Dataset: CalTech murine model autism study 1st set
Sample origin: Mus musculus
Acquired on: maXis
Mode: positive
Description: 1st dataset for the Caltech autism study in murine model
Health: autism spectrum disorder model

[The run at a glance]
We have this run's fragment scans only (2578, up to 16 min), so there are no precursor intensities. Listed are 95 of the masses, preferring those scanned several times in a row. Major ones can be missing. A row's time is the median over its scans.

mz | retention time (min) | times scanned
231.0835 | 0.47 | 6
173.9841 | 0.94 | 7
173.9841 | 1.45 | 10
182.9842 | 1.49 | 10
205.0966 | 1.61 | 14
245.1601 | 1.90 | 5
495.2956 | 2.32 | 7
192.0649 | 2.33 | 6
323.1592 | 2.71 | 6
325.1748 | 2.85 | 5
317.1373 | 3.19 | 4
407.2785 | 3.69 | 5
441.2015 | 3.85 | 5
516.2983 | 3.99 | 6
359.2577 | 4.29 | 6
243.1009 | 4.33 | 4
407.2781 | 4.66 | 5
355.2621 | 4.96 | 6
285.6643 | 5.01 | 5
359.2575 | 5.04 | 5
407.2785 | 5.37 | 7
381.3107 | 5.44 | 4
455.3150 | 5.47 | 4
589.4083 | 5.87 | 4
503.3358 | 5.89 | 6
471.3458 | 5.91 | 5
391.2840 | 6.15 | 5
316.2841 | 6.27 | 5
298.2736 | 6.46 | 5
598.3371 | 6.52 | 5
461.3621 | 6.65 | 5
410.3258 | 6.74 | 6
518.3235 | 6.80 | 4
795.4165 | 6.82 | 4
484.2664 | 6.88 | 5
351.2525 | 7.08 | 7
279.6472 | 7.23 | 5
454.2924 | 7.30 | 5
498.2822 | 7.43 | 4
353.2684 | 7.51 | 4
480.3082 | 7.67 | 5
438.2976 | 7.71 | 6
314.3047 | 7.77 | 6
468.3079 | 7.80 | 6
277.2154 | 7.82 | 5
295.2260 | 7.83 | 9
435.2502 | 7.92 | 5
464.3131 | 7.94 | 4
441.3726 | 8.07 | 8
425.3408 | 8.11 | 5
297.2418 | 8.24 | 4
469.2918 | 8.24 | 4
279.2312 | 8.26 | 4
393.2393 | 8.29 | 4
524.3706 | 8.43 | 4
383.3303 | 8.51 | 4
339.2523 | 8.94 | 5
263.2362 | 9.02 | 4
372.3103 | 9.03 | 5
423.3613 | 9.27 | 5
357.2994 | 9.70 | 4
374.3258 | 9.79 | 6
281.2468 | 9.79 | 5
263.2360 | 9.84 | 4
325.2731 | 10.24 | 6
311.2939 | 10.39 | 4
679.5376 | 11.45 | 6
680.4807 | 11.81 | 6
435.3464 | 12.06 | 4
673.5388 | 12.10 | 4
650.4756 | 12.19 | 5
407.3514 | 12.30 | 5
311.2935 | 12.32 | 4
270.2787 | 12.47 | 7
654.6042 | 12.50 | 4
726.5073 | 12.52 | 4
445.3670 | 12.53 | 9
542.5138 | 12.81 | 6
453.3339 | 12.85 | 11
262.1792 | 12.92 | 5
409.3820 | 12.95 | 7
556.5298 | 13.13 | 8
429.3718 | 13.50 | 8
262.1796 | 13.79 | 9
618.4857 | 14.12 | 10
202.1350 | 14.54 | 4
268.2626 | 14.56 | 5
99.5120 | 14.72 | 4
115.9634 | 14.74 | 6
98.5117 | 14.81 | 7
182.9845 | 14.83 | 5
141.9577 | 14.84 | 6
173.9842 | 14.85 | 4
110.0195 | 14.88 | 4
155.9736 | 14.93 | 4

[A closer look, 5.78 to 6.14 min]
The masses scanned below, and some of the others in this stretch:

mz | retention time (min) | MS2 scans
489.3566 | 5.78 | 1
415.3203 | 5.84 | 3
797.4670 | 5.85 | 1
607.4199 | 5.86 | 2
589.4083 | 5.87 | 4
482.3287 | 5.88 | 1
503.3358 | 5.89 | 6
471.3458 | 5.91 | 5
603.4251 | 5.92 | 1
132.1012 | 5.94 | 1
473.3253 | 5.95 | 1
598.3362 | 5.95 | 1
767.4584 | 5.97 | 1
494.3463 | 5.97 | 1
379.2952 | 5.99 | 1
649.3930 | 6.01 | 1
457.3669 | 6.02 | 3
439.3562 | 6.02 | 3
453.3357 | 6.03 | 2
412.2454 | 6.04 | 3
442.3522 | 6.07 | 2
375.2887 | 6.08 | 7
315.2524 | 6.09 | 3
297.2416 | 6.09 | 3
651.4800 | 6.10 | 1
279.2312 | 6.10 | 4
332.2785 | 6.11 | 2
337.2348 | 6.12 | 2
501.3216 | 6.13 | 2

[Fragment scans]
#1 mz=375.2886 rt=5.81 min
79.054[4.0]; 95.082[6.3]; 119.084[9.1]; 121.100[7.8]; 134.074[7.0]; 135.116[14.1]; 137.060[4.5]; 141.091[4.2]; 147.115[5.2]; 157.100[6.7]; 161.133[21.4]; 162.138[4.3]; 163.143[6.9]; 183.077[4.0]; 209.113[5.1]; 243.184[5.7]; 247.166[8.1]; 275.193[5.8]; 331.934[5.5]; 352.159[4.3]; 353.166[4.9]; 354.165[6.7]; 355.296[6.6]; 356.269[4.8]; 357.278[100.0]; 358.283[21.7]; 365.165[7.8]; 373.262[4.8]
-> The ion is C24H39O3+. Class: Steroids and steroid derivatives.
Assigned peaks: 79.054 C6H7+; 119.084 C9H11+; 121.100 C9H13+; 135.116 C10H15+; 137.060 C8H9O2+; 157.100 C12H13+; 357.278 C24H37O2+ (H2O lost)

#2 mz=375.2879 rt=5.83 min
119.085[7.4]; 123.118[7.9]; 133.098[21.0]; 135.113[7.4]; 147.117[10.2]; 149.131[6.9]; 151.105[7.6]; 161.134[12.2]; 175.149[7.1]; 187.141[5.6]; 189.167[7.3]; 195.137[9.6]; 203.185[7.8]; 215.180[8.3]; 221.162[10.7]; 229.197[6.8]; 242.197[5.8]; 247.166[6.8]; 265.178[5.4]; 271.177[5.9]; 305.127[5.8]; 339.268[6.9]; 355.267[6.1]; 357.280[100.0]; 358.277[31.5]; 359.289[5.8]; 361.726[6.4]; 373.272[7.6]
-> The ion is C24H39O3+.

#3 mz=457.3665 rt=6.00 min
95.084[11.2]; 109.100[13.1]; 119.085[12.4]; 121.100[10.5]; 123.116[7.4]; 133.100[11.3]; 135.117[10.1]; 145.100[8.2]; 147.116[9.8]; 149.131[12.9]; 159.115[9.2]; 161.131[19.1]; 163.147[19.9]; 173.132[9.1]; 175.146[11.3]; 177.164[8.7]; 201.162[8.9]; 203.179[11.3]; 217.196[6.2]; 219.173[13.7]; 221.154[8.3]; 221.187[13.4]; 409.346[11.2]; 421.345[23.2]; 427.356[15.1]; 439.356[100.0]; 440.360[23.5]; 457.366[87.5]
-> The ion is C30H49O3+.
Assigned peaks: 95.084 C7H11+; 109.100 C8H13+; 119.085 C9H11+; 121.100 C9H13+; 123.116 C9H15+; 133.100 C10H13+; 135.117 C10H15+; 145.100 C11H13+; 147.116 C11H15+; 161.131 C12H17+; 163.147 C12H19+; 173.132 C13H17+; 175.146 C13H19+; 177.164 C13H21+; 201.162 C15H21+; 203.179 C15H23+; 219.173 C15H23O+; 409.346 C29H45O+ (CH4O2 lost); 421.345 C30H45O+ (2 H2O lost); 427.356 C29H47O2+ (CH2O lost); 439.356 C30H47O2+ (H2O lost); 457.366 C30H49O3+ (precursor)

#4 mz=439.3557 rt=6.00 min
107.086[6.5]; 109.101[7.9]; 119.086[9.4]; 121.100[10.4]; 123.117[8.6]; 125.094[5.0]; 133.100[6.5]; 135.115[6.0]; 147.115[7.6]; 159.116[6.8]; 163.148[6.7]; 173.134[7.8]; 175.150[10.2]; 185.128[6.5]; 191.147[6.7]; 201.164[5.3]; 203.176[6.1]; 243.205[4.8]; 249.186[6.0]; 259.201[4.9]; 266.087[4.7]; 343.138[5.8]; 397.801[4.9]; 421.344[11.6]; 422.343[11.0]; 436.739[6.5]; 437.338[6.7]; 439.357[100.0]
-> The ion is C30H47O2+.

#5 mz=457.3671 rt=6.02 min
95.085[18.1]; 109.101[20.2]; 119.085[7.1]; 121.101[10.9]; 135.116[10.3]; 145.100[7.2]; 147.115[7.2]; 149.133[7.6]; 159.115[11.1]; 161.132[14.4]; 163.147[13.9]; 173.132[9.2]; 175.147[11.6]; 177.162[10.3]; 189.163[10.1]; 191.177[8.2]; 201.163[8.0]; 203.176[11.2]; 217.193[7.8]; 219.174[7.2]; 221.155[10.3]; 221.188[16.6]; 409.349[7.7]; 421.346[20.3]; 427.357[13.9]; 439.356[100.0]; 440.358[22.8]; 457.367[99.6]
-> Likely formula C30H48O3 ([M+H]+, ion C30H49O3+).
Assigned peaks: 95.085 C7H11+; 109.101 C8H13+; 119.085 C9H11+; 121.101 C9H13+; 135.116 C10H15+; 145.100 C11H13+; 149.133 C11H17+; 159.115 C12H15+; 161.132 C12H17+; 163.147 C12H19+; 173.132 C13H17+; 175.147 C13H19+; 189.163 C14H21+; 201.163 C15H21+; 219.174 C15H23O+; 221.188 C15H25O+; 421.346 C30H45O+ (2 H2O lost); 439.356 C30H47O2+ (H2O lost); 457.367 C30H49O3+ (precursor)

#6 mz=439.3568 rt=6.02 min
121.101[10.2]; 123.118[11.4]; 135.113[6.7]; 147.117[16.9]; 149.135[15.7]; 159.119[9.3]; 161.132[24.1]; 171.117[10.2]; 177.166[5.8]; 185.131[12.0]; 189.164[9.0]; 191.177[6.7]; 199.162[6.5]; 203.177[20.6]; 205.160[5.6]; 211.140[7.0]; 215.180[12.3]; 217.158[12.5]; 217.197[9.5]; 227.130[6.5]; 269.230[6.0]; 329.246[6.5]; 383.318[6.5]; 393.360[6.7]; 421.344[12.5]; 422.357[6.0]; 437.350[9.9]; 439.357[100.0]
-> Comes out with scan 5, and the two masses fit one molecule, C30H48O3, as [M+H]+ there and [M+H-H2O]+ here. So this ion is probably C30H47O2+.

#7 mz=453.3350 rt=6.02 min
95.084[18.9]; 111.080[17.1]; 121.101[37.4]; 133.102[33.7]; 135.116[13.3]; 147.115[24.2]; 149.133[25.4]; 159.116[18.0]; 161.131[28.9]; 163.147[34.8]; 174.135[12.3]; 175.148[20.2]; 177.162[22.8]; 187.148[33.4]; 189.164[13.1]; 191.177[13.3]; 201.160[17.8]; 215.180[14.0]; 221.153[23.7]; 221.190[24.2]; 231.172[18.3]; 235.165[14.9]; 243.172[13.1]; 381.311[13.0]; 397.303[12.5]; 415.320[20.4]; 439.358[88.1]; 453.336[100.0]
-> The ion is C30H45O3+. This ion alone may not settle the call.

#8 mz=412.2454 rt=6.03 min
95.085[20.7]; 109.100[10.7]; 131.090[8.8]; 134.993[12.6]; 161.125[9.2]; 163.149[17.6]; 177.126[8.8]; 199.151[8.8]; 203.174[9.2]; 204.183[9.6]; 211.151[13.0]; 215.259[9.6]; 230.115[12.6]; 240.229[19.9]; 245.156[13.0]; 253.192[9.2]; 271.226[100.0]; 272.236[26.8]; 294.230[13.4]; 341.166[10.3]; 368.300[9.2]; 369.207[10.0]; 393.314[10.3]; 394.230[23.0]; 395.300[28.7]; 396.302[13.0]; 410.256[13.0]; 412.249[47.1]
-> LPE 13:0, C18H38NO7P, [M+H]+; lysophosphatidylethanolamine by its class-specific fragments.
Assigned peaks: 95.085 C7H11+; 109.100 C8H13+; 177.126 C12H17O+; 230.115 C7H21NO5P+ (C11H18O2 lost); 253.192 C12H30O3P+ (C6H9NO4 lost); 271.226 C16H31O3+ (C2H8NO4P lost)

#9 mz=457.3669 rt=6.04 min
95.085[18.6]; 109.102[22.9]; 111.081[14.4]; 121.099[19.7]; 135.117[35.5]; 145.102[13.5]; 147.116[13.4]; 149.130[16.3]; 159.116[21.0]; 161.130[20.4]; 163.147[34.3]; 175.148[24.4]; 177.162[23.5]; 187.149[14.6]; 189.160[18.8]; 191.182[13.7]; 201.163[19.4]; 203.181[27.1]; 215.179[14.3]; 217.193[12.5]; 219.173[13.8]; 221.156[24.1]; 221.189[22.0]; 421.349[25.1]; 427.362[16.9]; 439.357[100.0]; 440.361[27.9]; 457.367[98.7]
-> The ion is C30H49O3+. A better scan would help confirm this.

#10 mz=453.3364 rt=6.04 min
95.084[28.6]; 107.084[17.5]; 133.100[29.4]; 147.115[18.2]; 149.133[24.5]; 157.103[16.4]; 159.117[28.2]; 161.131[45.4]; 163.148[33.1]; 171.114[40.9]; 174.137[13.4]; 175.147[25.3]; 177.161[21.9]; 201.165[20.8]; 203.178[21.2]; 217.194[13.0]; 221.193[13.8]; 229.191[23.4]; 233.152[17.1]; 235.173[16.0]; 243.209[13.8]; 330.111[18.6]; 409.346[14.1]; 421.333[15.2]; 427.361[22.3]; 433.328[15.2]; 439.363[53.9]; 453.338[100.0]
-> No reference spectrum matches. No confident formula. Mass differences fit HF to 433.328, CO2 to 409.346. Fragments with one fitting formula: 163.148 C12H19+, 159.117 C12H15+, 133.100 C10H13+, 107.084 C8H11+.

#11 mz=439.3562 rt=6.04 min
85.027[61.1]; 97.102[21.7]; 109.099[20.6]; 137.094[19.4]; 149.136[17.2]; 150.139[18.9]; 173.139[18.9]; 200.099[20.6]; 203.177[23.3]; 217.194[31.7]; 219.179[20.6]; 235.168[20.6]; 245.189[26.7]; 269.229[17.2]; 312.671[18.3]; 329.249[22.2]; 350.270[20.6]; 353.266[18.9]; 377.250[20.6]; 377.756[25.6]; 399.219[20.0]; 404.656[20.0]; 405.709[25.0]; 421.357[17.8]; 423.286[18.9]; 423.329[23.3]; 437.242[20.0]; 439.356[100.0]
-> Comes out with scan 5, and the two masses fit one molecule, C30H48O3, as [M+H]+ there and [M+H-H2O]+ here. The ion is then C30H47O2+.

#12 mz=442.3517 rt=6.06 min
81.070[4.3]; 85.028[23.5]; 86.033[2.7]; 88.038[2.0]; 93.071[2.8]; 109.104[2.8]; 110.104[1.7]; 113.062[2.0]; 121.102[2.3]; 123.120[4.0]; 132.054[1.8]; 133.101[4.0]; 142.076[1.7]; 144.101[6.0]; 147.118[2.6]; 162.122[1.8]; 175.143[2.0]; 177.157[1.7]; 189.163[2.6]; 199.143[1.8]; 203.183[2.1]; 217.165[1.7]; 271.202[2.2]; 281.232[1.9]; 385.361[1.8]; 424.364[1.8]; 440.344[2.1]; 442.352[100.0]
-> [M+H]+ of CAR 18:1;O, C25H47NO5 (rule-based lipid annotation).
Assigned peaks: 81.070 C6H9+; 85.028 C4H5O2+; 88.038 C3H6NO2+; 133.101 C10H13+; 144.101 C7H14NO2+; 189.163 C14H21+; 442.352 C25H48NO5+ (precursor)

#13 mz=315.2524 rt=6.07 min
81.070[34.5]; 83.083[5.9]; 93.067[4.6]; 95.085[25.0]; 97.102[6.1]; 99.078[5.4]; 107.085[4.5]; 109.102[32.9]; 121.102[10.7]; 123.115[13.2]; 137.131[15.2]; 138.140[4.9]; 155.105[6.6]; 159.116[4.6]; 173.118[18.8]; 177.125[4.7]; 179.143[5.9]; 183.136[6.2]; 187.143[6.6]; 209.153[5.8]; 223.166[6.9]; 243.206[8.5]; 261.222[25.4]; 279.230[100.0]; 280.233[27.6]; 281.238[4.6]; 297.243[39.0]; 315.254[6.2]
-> The ion is C18H35O4+. This ion alone may not settle the call.
Assigned peaks: 81.070 C6H9+; 95.085 C7H11+; 107.085 C8H11+; 121.102 C9H13+; 123.115 C9H15+ (C9H20O4 lost); 137.131 C10H17+ (C8H18O4 lost); 159.116 C12H15+; 279.230 C18H31O2+ (2 H2O lost); 315.254 C18H35O4+ (precursor)

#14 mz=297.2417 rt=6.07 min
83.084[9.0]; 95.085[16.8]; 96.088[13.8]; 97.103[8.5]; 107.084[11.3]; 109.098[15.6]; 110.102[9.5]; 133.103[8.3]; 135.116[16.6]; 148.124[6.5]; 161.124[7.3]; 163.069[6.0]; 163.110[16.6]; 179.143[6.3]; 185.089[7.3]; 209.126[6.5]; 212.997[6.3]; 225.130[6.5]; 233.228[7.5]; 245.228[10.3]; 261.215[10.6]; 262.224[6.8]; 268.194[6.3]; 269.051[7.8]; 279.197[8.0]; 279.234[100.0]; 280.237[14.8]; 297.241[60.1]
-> The ion is C18H33O3+.

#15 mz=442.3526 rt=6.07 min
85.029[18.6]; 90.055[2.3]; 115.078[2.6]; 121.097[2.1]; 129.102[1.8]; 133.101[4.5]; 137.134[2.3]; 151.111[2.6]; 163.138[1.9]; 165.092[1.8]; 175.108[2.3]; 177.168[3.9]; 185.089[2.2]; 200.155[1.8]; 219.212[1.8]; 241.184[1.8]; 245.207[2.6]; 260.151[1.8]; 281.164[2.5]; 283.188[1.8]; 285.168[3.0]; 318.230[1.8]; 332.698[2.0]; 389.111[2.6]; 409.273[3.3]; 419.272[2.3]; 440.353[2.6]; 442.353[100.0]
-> Ion formula probably C25H48NO5+. A better scan would help confirm this.

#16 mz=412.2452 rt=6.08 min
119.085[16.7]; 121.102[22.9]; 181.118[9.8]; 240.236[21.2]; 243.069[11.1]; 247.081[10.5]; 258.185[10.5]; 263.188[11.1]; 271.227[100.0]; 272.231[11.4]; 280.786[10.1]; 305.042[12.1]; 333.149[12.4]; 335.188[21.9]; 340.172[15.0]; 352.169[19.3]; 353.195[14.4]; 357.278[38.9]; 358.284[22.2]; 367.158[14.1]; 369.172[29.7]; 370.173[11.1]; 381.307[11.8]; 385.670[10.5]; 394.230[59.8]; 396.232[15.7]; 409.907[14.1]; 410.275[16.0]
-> Lipid: LPE 13:0 (C18H38NO7P, [M+H]+).
Assigned peaks: 119.085 C9H11+; 258.185 C17H24NO+

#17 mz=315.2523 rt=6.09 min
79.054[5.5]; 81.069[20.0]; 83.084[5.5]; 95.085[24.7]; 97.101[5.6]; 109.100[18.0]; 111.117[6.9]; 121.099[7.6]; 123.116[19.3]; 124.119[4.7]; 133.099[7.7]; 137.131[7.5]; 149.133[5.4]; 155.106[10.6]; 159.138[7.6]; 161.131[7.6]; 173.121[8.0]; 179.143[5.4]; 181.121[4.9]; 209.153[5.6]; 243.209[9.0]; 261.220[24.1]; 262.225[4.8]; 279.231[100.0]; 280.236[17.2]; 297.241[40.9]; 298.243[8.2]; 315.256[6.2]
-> The ion is C18H35O4+.
Assigned peaks: 79.054 C6H7+; 81.069 C6H9+; 83.084 C6H11+; 95.085 C7H11+; 97.101 C7H13+; 109.100 C8H13+; 123.116 C9H15+ (C9H20O4 lost); 137.131 C10H17+ (C8H18O4 lost); 149.133 C11H17+; 155.106 C9H15O2+ (C9H20O2 lost); 159.138 C9H19O2+ (C9H16O2 lost); 161.131 C12H17+; 243.209 C18H27+; 261.220 C18H29O+ (3 H2O lost); 279.231 C18H31O2+ (2 H2O lost); 297.241 C18H33O3+ (H2O lost)

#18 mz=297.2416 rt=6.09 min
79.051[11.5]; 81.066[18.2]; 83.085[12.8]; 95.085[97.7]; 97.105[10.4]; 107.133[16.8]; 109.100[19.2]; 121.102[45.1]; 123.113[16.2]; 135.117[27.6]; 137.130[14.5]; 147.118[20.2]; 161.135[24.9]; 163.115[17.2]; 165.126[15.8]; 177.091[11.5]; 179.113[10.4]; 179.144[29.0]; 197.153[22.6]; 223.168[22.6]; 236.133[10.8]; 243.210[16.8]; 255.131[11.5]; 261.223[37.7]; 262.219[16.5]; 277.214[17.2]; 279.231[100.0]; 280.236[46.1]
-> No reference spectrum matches. No confident formula. Mass differences fit H2O to 279.231, 3 H2O to 243.210. Fragments with one fitting formula: 135.117 C10H15+, 109.100 C8H13+, 95.085 C7H11+, 83.085 C6H11+.

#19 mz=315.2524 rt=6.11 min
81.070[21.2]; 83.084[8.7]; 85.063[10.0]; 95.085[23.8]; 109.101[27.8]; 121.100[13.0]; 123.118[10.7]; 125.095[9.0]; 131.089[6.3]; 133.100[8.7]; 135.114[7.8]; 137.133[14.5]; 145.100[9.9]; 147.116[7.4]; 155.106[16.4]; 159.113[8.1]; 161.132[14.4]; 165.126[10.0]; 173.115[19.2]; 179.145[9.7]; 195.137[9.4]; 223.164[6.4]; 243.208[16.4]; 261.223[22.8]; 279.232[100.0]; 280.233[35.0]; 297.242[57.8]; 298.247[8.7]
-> The ion is C18H35O4+.
Assigned peaks: 81.070 C6H9+; 95.085 C7H11+; 109.101 C8H13+; 121.100 C9H13+; 125.095 C8H13O+ (C10H22O3 lost); 133.100 C10H13+; 145.100 C11H13+; 147.116 C11H15+; 155.106 C9H15O2+ (C9H20O2 lost); 161.132 C12H17+; 173.115 C9H17O3+ (C9H18O lost); 279.232 C18H31O2+ (2 H2O lost); 297.242 C18H33O3+ (H2O lost)

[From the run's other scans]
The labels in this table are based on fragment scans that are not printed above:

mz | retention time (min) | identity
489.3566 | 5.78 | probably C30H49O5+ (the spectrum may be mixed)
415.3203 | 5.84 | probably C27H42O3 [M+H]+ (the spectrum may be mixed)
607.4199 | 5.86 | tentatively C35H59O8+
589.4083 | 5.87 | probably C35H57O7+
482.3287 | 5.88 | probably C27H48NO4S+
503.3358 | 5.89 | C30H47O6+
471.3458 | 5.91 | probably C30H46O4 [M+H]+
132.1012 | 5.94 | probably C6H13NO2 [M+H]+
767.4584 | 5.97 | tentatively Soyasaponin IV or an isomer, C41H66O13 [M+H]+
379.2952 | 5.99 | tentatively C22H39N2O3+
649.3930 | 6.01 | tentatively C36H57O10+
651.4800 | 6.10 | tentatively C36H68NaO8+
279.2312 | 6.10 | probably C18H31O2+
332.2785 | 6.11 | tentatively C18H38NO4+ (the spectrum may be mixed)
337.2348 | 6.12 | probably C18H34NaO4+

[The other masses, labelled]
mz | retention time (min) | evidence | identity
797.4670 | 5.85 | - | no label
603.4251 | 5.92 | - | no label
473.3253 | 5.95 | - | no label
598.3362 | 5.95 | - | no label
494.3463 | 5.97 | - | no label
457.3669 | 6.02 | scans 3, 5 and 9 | probably C30H48O3 [M+H]+
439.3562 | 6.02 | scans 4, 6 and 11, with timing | probably [M+H-H2O]+ of the molecule that gives 457.3669 (C30H48O3)
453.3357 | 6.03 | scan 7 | probably C30H45O3+
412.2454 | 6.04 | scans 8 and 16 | LPE 13:0, C18H38NO7P [M+H]+
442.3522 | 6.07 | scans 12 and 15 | CAR 18:1;O, C25H47NO5 [M+H]+
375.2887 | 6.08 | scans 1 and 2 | C24H39O3+
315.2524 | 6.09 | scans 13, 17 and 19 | probably C18H35O4+
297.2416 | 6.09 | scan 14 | probably C18H33O3+
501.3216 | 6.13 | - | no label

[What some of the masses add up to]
- At 6.02 min, 2 masses probably come from one molecule, C30H48O3: 457.3669 [M+H]+ and 439.3562 [M+H-H2O]+.